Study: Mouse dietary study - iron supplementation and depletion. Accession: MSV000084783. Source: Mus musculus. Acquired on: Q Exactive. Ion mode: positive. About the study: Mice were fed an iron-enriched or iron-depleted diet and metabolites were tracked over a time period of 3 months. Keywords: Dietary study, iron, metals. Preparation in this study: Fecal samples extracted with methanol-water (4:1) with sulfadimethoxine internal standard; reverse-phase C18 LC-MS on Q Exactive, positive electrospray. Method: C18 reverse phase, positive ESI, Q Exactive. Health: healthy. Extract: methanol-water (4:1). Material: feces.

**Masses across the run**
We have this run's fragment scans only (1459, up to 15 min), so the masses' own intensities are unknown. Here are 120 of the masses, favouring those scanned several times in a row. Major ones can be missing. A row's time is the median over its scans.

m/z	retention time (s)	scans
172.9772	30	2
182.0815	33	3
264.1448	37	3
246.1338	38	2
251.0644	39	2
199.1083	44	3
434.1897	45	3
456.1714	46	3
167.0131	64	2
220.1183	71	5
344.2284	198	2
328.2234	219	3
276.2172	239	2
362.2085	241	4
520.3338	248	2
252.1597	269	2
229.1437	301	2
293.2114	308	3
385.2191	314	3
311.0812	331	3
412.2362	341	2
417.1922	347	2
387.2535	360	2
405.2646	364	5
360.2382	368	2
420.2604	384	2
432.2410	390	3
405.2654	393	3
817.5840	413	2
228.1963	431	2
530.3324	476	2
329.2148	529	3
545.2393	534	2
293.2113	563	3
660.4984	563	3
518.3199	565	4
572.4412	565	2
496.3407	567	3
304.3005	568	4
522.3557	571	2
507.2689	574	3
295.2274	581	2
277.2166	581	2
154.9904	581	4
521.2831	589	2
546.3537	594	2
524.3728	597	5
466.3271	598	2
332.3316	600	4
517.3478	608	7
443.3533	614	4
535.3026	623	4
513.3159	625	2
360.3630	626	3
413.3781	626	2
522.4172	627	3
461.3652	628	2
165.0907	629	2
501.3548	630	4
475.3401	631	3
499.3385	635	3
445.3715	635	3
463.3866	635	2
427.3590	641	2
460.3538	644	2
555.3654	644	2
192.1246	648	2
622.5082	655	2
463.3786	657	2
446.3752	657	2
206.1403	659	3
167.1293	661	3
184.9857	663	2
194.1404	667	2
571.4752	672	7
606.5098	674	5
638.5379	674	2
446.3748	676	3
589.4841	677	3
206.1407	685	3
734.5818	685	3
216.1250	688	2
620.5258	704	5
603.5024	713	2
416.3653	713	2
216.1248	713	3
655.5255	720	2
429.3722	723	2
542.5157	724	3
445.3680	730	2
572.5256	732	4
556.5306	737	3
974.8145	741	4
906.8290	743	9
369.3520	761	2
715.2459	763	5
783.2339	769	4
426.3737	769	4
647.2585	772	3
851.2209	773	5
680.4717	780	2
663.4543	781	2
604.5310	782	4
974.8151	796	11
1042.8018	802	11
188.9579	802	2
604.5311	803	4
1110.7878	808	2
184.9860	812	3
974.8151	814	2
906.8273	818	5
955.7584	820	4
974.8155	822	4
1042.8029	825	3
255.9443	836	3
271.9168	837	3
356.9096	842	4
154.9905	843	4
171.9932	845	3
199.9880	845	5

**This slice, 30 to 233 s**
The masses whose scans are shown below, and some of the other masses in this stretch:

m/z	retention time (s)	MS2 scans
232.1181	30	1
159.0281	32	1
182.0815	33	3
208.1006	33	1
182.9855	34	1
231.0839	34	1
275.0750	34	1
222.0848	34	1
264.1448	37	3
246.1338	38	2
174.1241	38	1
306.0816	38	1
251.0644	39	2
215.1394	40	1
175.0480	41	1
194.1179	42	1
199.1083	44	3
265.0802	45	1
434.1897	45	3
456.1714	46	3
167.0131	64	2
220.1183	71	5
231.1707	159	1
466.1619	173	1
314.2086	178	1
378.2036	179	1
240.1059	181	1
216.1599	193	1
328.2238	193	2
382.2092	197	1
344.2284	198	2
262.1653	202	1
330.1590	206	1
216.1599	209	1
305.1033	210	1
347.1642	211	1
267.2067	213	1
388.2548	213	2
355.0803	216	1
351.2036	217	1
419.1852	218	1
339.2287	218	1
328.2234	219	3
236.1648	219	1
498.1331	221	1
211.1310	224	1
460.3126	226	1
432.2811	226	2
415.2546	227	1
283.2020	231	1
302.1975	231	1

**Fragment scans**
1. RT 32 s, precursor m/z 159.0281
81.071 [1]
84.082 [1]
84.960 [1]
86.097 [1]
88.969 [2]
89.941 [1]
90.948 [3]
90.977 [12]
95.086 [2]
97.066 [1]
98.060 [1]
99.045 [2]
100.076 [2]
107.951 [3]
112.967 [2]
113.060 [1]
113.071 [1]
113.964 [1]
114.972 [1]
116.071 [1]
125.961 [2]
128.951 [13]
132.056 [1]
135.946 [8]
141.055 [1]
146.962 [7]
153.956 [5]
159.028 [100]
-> Likely inorganic or metal-containing ion. Estimated probability 0.80.

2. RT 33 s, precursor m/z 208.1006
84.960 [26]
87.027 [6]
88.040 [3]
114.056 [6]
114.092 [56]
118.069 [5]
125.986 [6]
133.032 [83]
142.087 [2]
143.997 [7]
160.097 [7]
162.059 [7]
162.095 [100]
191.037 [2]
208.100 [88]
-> [M+H]+ of C8H17NO3S; best candidate, uncertain: 2-(3-hydroxypropylamino)-4-methylsulfanylbutanoic acid, CSCCC(NCCCO)C(=O)O. Estimated probability 0.62. Likely class: Carboxylic acids and derivatives.
Structure candidates for C8H17NO3S [M+H]+, most likely first:
  2-(3-hydroxypropylamino)-4-methylsulfanylbutanoic acid, CSCCC(NCCCO)C(=O)O, p=0.62
  CSCCC(NC(C)CO)C(=O)O, p=0.20
  something else, p=0.18
Annotated peaks:
  m/z 87.027 C4H7S+ loss of C4H11NO3
  m/z 114.056 C5H8NO2+
  m/z 114.092 C6H12NO+ loss of C2H6O2S
  m/z 118.069 C5H12NS+ loss of C3H6O3
  m/z 133.032 C5H9O2S+ loss of C3H9NO
  m/z 160.097 C7H14NO3+ loss of CH4S
  m/z 162.059 C6H12NO2S+ loss of C2H6O
  m/z 162.095 C7H16NOS+ loss of CH2O2
  m/z 208.100 C8H18NO3S+ (precursor)

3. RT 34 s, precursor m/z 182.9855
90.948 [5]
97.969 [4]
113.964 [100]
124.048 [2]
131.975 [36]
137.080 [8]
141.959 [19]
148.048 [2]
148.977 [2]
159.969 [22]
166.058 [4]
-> Likely inorganic or metal-containing ion. Estimated probability 0.80.

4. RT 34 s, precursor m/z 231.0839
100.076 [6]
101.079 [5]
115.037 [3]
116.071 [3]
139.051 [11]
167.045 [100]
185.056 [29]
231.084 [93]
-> Low-mass fragments fit 139.051 C6H7N2O2+, 100.076 C5H10NO+.

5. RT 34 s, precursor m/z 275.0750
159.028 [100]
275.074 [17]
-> [M+Na]+ of C10H12N4O4; best candidate, uncertain: Deoxyinosine, O=c1[nH]cnc2c1ncn2C1CC(O)C(CO)O1. Estimated probability 0.58.
Structure candidates for C10H12N4O4 [M+Na]+, most likely first:
  Deoxyinosine, O=c1[nH]cnc2c1ncn2C1CC(O)C(CO)O1, p=0.58
  O=c1[nH]cnc2c1ncn2C1OC(CO)CC1O, p=0.05
  something else, p=0.37
Annotated peaks:
  m/z 159.028 C5H4N4NaO+ loss of C5H8O3
  m/z 275.074 C10H12N4NaO4+ (precursor)

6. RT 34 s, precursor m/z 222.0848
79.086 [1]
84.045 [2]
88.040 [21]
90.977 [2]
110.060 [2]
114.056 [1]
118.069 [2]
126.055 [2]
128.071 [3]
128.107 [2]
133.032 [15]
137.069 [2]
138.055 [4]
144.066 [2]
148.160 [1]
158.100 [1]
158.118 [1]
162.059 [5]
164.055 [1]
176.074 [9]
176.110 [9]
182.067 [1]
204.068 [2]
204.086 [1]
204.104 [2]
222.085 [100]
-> Low-mass fragments fit 144.066 C6H10NO3+, 138.055 C7H8NO2+, 128.071 C6H10NO2+, 126.055 C6H8NO2+, 114.056 C5H8NO2+, 110.060 C6H8NO+, 88.040 C3H6NO2+, 84.045 C4H6NO+.

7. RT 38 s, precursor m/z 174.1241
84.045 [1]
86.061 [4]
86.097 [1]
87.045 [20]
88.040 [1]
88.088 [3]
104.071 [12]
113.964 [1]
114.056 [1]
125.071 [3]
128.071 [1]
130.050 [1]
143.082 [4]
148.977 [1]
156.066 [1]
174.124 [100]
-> C7H16N3O2+; most likely C7H15N3O2 as [M+H]+. No structure assigned. Estimated probability 0.97. Likely class: Carboxylic acids and derivatives.
Structure candidates for C7H15N3O2 [M+H]+, most likely first:
  CN=C(NC)NCCCC(=O)O (in silico), p=0.23
  something else, p=0.77
Annotated peaks:
  m/z 86.061 C4H8NO+ loss of C3H8N2O
  m/z 86.097 C5H12N+ loss of C2H4N2O2
  m/z 87.045 C4H7O2+ loss of C3H9N3
  m/z 88.040 C3H6NO2+ loss of C4H10N2
  m/z 88.088 C3H10N3+ loss of C4H6O2
  m/z 104.071 C4H10NO2+ loss of C3H6N2
  m/z 114.056 C5H8NO2+ loss of C2H8N2
  m/z 125.071 C6H9N2O+
  m/z 128.071 C6H10NO2+ loss of CH6N2
  m/z 143.082 C6H11N2O2+ loss of CH5N
  m/z 174.124 C7H16N3O2+ (precursor)

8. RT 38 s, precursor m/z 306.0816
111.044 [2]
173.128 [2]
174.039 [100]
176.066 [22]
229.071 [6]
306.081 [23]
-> [M+Na]+ of C10H13N5O5; a weak lead is Guanosine, Nc1nc2c(ncn2C2OC(CO)C(O)C2O)c(=O)[nH]1 or something close to it. Estimated probability 0.52.
Structure candidates for C10H13N5O5 [M+Na]+, most likely first:
  Guanosine, Nc1nc2c(ncn2C2OC(CO)C(O)C2O)c(=O)[nH]1, p=0.28
  something else, p=0.72
Annotated peaks:
  m/z 174.039 C5H5N5NaO+ loss of C5H8O4
  m/z 176.066 C5H10N3O4+ loss of C5H3N2NaO
  m/z 229.071 C9H10N4NaO2+ loss of CH3NO3
  m/z 306.081 C10H13N5NaO5+ (precursor)

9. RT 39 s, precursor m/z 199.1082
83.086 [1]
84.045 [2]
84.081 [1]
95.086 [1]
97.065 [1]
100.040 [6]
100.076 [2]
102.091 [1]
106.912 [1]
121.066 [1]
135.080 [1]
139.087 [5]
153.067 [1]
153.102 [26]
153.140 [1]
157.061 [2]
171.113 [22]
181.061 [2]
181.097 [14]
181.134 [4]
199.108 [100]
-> Composition C9H15N2O3+; not identified further. Estimated probability 0.99. Likely class: Carboxylic acids and derivatives.
Annotated peaks:
  m/z 84.045 C4H6NO+ loss of C5H9NO2
  m/z 84.081 C5H10N+ loss of C4H5NO3
  m/z 95.086 C7H11+ loss of C2H4N2O3
  m/z 97.065 C6H9O+ loss of C3H6N2O2
  m/z 100.040 C4H6NO2+ loss of C5H9NO
  m/z 100.076 C5H10NO+ loss of C4H5NO2
  m/z 102.091 C5H12NO+ loss of C4H3NO2
  m/z 121.066 C8H9O+ loss of CH6N2O2
  m/z 139.087 C7H11N2O+ loss of C2H4O2
  m/z 153.067 C7H9N2O2+ loss of C2H6O
  m/z 153.102 C8H13N2O+ loss of CH2O2
  m/z 157.061 C6H9N2O3+ loss of C3H6
  m/z 171.113 C8H15N2O2+ loss of CO
  m/z 181.097 C9H13N2O2+ loss of H2O
  m/z 199.108 C9H15N2O3+ (precursor)

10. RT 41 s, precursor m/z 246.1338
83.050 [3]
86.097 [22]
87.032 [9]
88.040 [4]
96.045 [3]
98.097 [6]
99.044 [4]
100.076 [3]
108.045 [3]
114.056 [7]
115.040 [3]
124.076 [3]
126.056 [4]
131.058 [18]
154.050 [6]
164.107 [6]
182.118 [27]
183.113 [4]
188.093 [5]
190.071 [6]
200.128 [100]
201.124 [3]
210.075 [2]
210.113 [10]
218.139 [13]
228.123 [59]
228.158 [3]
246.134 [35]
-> Composition C11H20NO5+; not identified further. Estimated probability 1.00. Likely class: Carboxylic acids and derivatives.
Annotated peaks:
  m/z 86.097 C5H12N+ loss of C6H8O5
  m/z 88.040 C3H6NO2+ loss of C8H14O3
  m/z 98.097 C6H12N+ loss of C5H8O5
  m/z 114.056 C5H8NO2+ loss of C6H12O3
  m/z 164.107 C10H14NO+
  m/z 182.118 C10H16NO2+ loss of CH2O2 + H2O
  m/z 188.093 C8H14NO4+ loss of C3H6O
  m/z 190.071 C7H12NO5+ loss of C4H8
  m/z 200.128 C10H18NO3+ loss of CH2O2
  m/z 210.113 C11H16NO3+ loss of 2 H2O
  m/z 218.139 C10H20NO4+ loss of CO
  m/z 228.123 C11H18NO4+ loss of H2O
  m/z 246.134 C11H20NO5+ (precursor)

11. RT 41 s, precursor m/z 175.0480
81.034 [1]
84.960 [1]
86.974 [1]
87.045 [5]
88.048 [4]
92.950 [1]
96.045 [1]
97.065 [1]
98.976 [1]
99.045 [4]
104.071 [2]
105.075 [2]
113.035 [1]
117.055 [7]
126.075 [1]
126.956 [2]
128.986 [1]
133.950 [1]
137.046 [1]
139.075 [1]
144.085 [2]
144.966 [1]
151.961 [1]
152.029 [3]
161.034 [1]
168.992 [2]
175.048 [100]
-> Composition C7H8N2NaO2+; not identified further. Another ion of the same compound would help confirm this.

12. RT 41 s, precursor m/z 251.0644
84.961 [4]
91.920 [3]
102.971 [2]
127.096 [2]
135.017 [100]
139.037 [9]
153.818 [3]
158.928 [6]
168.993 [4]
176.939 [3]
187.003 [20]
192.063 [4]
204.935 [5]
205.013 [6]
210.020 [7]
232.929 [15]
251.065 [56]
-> [M+Na]+ of C9H12N2O5; best candidate, uncertain: deoxyuridine, O=c1ccn(C2CC(O)C(CO)O2)c(=O)[nH]1. Estimated probability 0.51. Likely class: Pyrimidine nucleosides.
Structure candidates for C9H12N2O5 [M+Na]+, most likely first:
  deoxyuridine, O=c1ccn(C2CC(O)C(CO)O2)c(=O)[nH]1, p=0.51
  something else, p=0.49
Annotated peaks:
  m/z 135.017 C4H4N2NaO2+ loss of C5H8O3
  m/z 139.037 C5H8NaO3+ loss of C4H4N2O2
  m/z 192.063 C8H11NNaO3+ loss of CHNO2
  m/z 251.065 C9H12N2NaO5+ (precursor)

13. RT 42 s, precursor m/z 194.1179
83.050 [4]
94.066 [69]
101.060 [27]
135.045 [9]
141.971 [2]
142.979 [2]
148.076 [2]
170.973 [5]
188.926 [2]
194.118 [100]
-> Composition C11H16NO2+; not identified further. Estimated probability 0.99.
Annotated peaks:
  m/z 83.050 C5H7O+ loss of C6H9NO
  m/z 94.066 C6H8N+ loss of C5H8O2
  m/z 101.060 C5H9O2+ loss of C6H7N
  m/z 135.045 C8H7O2+ loss of C3H9N
  m/z 194.118 C11H16NO2+ (precursor)

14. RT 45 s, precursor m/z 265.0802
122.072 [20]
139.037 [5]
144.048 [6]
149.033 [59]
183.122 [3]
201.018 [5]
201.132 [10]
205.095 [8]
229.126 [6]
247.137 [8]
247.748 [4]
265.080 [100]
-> [M+Na]+ of C10H14N2O5; a weak lead is Thymidine, Cc1cn(C2CC(O)C(CO)O2)c(=O)[nH]c1=O or something close to it. Estimated probability 0.63. Likely class: Pyrimidine nucleosides.
Structure candidates for C10H14N2O5 [M+Na]+, most likely first:
  Thymidine, Cc1cn(C2CC(O)C(CO)O2)c(=O)[nH]c1=O, p=0.48
  something else, p=0.52
Annotated peaks:
  m/z 139.037 C5H8NaO3+ loss of C5H6N2O2
  m/z 149.033 C5H6N2NaO2+ loss of C5H8O3
  m/z 265.080 C10H14N2NaO5+ (precursor)

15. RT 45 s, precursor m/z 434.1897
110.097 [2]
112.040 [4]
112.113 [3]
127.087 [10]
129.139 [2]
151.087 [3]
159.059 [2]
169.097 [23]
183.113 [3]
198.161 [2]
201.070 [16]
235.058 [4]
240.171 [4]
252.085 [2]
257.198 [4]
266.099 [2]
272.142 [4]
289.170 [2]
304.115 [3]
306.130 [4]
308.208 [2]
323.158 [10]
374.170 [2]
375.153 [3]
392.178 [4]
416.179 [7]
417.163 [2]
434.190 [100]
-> C17H32N5O4S2+; most likely C17H31N5O4S2 as [M+H]+. No structure assigned. Estimated probability 0.85. Likely class: Carboxylic acids and derivatives.
Annotated peaks:
  m/z 110.097 C7H12N+
  m/z 112.040 C5H6NO2+
  m/z 112.113 C7H14N+
  m/z 127.087 C6H11N2O+
  m/z 129.139 C7H17N2+
  m/z 151.087 C8H11N2O+
  m/z 159.059 C6H11N2OS+
  m/z 169.097 C8H13N2O2+
  m/z 183.113 C9H15N2O2+
  m/z 198.161 C10H20N3O+
  m/z 240.171 C12H22N3O2+ loss of C5H10N2O2S2
  m/z 257.198 C12H25N4O2+ loss of C5H7NO2S2
  m/z 266.099 C9H20N3O2S2+ loss of C8H12N2O2
  m/z 289.170 C12H25N4O2S+ loss of C5H7NO2S
  m/z 304.115 C12H22N3O2S2+ loss of C5H10N2O2
  m/z 306.130 C12H24N3O2S2+ loss of C5H8N2O2
  m/z 323.158 C12H27N4O2S2+ loss of C5H5NO2
  m/z 374.170 C15H28N5O2S2+ loss of C2H4O2
  m/z 375.153 C15H27N4O3S2+ loss of C2H5NO
  m/z 392.178 C15H30N5O3S2+ loss of C2H2O
  m/z 416.179 C17H30N5O3S2+ loss of H2O
  m/z 417.163 C17H29N4O4S2+ loss of NH3
  m/z 434.190 C17H32N5O4S2+ (precursor)

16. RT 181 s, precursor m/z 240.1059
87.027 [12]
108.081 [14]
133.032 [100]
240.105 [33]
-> C12H18NO2S+; most likely C12H17NO2S as [M+H]+. No structure assigned. Estimated probability 0.94. Likely class: Carboxylic acids and derivatives.
Annotated peaks:
  m/z 87.027 C4H7S+ loss of C8H11NO2
  m/z 108.081 C7H10N+ loss of C5H8O2S
  m/z 133.032 C5H9O2S+ loss of C7H9N
  m/z 240.105 C12H18NO2S+ (precursor)

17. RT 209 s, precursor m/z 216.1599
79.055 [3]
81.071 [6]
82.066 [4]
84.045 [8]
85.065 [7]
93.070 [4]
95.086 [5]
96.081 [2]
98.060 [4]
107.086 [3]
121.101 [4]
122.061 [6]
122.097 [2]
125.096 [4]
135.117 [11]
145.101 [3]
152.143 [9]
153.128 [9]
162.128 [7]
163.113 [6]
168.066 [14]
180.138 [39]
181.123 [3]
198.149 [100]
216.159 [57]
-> C11H22NO3+; most likely C11H21NO3 as [M+H]+. No structure assigned. Estimated probability 0.92.
Annotated peaks:
  m/z 81.071 C6H9+ loss of C5H13NO3
  m/z 84.045 C4H6NO+ loss of C7H16O2
  m/z 85.065 C5H9O+ loss of C6H13NO2
  m/z 95.086 C7H11+ loss of C4H11NO3
  m/z 98.060 C5H8NO+ loss of C6H14O2
  m/z 125.096 C8H13O+ loss of C3H9NO2
  m/z 135.117 C10H15+
  m/z 152.143 C10H18N+ loss of CH2O2 + H2O
  m/z 153.128 C10H17O+ loss of CH5NO2
  m/z 162.128 C11H16N+ loss of 3 H2O
  m/z 163.113 C11H15O+ loss of 2 H2O + NH3
  m/z 180.138 C11H18NO+ loss of 2 H2O
  m/z 198.149 C11H20NO2+ loss of H2O
  m/z 216.159 C11H22NO3+ (precursor)

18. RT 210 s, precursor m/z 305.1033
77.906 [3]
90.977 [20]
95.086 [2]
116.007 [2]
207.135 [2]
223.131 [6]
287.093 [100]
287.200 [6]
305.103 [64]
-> C11H22NaO6S+; most likely C11H22O6S as [M+Na]+. No structure assigned. Estimated probability 0.98.
Annotated peaks:
  m/z 223.131 C11H20NaO3+ loss of H2O3S
  m/z 287.093 C11H20NaO5S+ loss of H2O
  m/z 305.103 C11H22NaO6S+ (precursor)

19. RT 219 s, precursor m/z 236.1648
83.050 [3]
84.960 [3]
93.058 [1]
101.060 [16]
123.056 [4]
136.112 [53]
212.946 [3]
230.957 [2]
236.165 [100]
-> Composition C14H22NO2+; not identified further. Estimated probability 1.00.
Annotated peaks:
  m/z 83.050 C5H7O+ loss of C9H15NO
  m/z 101.060 C5H9O2+ loss of C9H13N
  m/z 136.112 C9H14N+ loss of C5H8O2
  m/z 236.165 C14H22NO2+ (precursor)

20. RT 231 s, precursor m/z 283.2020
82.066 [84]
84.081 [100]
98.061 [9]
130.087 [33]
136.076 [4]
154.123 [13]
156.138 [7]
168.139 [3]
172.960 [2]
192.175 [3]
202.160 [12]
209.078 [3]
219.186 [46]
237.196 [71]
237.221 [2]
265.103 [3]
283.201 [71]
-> Composition C15H27N2O3+; not identified further. Estimated probability 0.96. Likely class: Carboxylic acids and derivatives.
Annotated peaks:
  m/z 82.066 C5H8N+
  m/z 84.081 C5H10N+ loss of C10H17NO3
  m/z 98.061 C5H8NO+ loss of C10H19NO2
  m/z 130.087 C6H12NO2+ loss of C9H15NO
  m/z 154.123 C9H16NO+ loss of C6H11NO2
  m/z 156.138 C9H18NO+ loss of C6H9NO2
  m/z 202.160 C14H20N+
  m/z 219.186 C14H23N2+ loss of CH2O2 + H2O
  m/z 237.196 C14H25N2O+ loss of CH2O2
  m/z 283.201 C15H27N2O3+ (precursor)

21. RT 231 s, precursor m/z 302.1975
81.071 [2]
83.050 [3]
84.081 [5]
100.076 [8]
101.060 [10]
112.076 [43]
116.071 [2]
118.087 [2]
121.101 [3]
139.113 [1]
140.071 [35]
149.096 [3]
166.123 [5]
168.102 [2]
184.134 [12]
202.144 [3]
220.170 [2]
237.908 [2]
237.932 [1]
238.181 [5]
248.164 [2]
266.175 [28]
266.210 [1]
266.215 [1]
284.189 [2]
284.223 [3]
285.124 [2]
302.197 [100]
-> C15H28NO5+; most likely C15H27NO5 as [M+H]+. No structure assigned. Estimated probability 0.91.
Annotated peaks:
  m/z 81.071 C6H9+
  m/z 83.050 C5H7O+
  m/z 84.081 C5H10N+
  m/z 100.076 C5H10NO+
  m/z 101.060 C5H9O2+
  m/z 112.076 C6H10NO+ loss of C9H18O4
  m/z 116.071 C5H10NO2+ loss of C10H18O3
  m/z 121.101 C9H13+ loss of C6H15NO5
  m/z 140.071 C7H10NO2+ loss of C8H18O3
  m/z 149.096 C10H13O+
  m/z 166.123 C10H16NO+ loss of C5H12O4
  m/z 184.134 C10H18NO2+ loss of C5H10O3
  m/z 202.144 C10H20NO3+ loss of C5H8O2
  m/z 220.170 C14H22NO+
  m/z 238.181 C14H24NO2+ loss of CH2O2 + H2O
  m/z 266.175 C15H24NO3+ loss of 2 H2O
  m/z 302.197 C15H28NO5+ (precursor)

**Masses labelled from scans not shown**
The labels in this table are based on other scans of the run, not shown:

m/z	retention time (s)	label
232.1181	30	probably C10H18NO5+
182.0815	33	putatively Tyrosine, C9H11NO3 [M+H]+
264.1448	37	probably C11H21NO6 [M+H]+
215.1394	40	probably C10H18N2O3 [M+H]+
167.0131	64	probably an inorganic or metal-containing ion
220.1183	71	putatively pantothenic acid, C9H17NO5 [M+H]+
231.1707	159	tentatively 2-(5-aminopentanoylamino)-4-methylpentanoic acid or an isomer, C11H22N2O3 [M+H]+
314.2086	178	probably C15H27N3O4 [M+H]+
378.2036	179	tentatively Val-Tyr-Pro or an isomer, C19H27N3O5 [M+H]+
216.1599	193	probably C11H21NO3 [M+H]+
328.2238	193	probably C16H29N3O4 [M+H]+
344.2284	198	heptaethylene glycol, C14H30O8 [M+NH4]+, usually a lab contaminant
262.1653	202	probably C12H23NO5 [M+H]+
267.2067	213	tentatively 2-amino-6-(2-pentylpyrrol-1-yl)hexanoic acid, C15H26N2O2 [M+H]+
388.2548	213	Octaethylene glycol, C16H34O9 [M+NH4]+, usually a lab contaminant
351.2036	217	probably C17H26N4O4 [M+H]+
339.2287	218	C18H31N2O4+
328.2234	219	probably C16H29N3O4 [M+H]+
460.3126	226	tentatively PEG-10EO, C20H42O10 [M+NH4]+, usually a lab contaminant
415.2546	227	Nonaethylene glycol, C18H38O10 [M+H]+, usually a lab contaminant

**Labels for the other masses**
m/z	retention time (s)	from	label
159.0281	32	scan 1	probably an inorganic or metal-containing ion
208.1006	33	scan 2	tentatively 2-(3-hydroxypropylamino)-4-methylsulfanylbutanoic acid, C8H17NO3S [M+H]+
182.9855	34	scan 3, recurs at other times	probably an inorganic or metal-containing ion (perhaps background, or a peak's tail)
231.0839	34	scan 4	unassigned
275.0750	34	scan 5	tentatively Deoxyinosine, C10H12N4O4 [M+Na]+
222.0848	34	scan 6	unassigned
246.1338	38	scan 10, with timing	probably [M+H-H2O]+ of the molecule that gives 264.1448 (C11H21NO6)
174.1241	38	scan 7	probably C7H15N3O2 [M+H]+
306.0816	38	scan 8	tentatively Guanosine or an isomer, C10H13N5O5 [M+Na]+
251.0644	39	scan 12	tentatively deoxyuridine, C9H12N2O5 [M+Na]+
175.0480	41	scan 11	probably C7H8N2NaO2+
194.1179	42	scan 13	C11H16NO2+
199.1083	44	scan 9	C9H15N2O3+
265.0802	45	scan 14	tentatively Thymidine or an isomer, C10H14N2O5 [M+Na]+
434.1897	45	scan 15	probably C17H31N5O4S2 [M+H]+
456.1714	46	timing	probably [M+Na]+ of the molecule that gives 434.1897 (C17H31N5O4S2)
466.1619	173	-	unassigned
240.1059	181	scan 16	probably C12H17NO2S [M+H]+
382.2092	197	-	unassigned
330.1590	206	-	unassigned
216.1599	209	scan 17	probably C11H21NO3 [M+H]+
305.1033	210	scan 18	probably C11H22O6S [M+Na]+
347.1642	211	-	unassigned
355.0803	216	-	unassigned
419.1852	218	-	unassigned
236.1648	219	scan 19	C14H22NO2+
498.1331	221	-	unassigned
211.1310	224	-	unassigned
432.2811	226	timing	probably [M+NH4]+ of the molecule that gives 415.2546 (Nonaethylene glycol), usually a lab contaminant
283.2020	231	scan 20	C15H27N2O3+
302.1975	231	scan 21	probably C15H27NO5 [M+H]+

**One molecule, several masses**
- At 37 s, 2 masses probably come from one molecule, C11H21NO6: 264.1448 [M+H]+ and 246.1338 [M+H-H2O]+.
- At 45 s, 2 masses probably come from one molecule, C17H31N5O4S2: 434.1897 [M+H]+ and 456.1714 [M+Na]+.
- At 227 s, 2 masses probably come from one molecule, Nonaethylene glycol (C18H38O10), usually a lab contaminant: 415.2546 [M+H]+ and 432.2811 [M+NH4]+.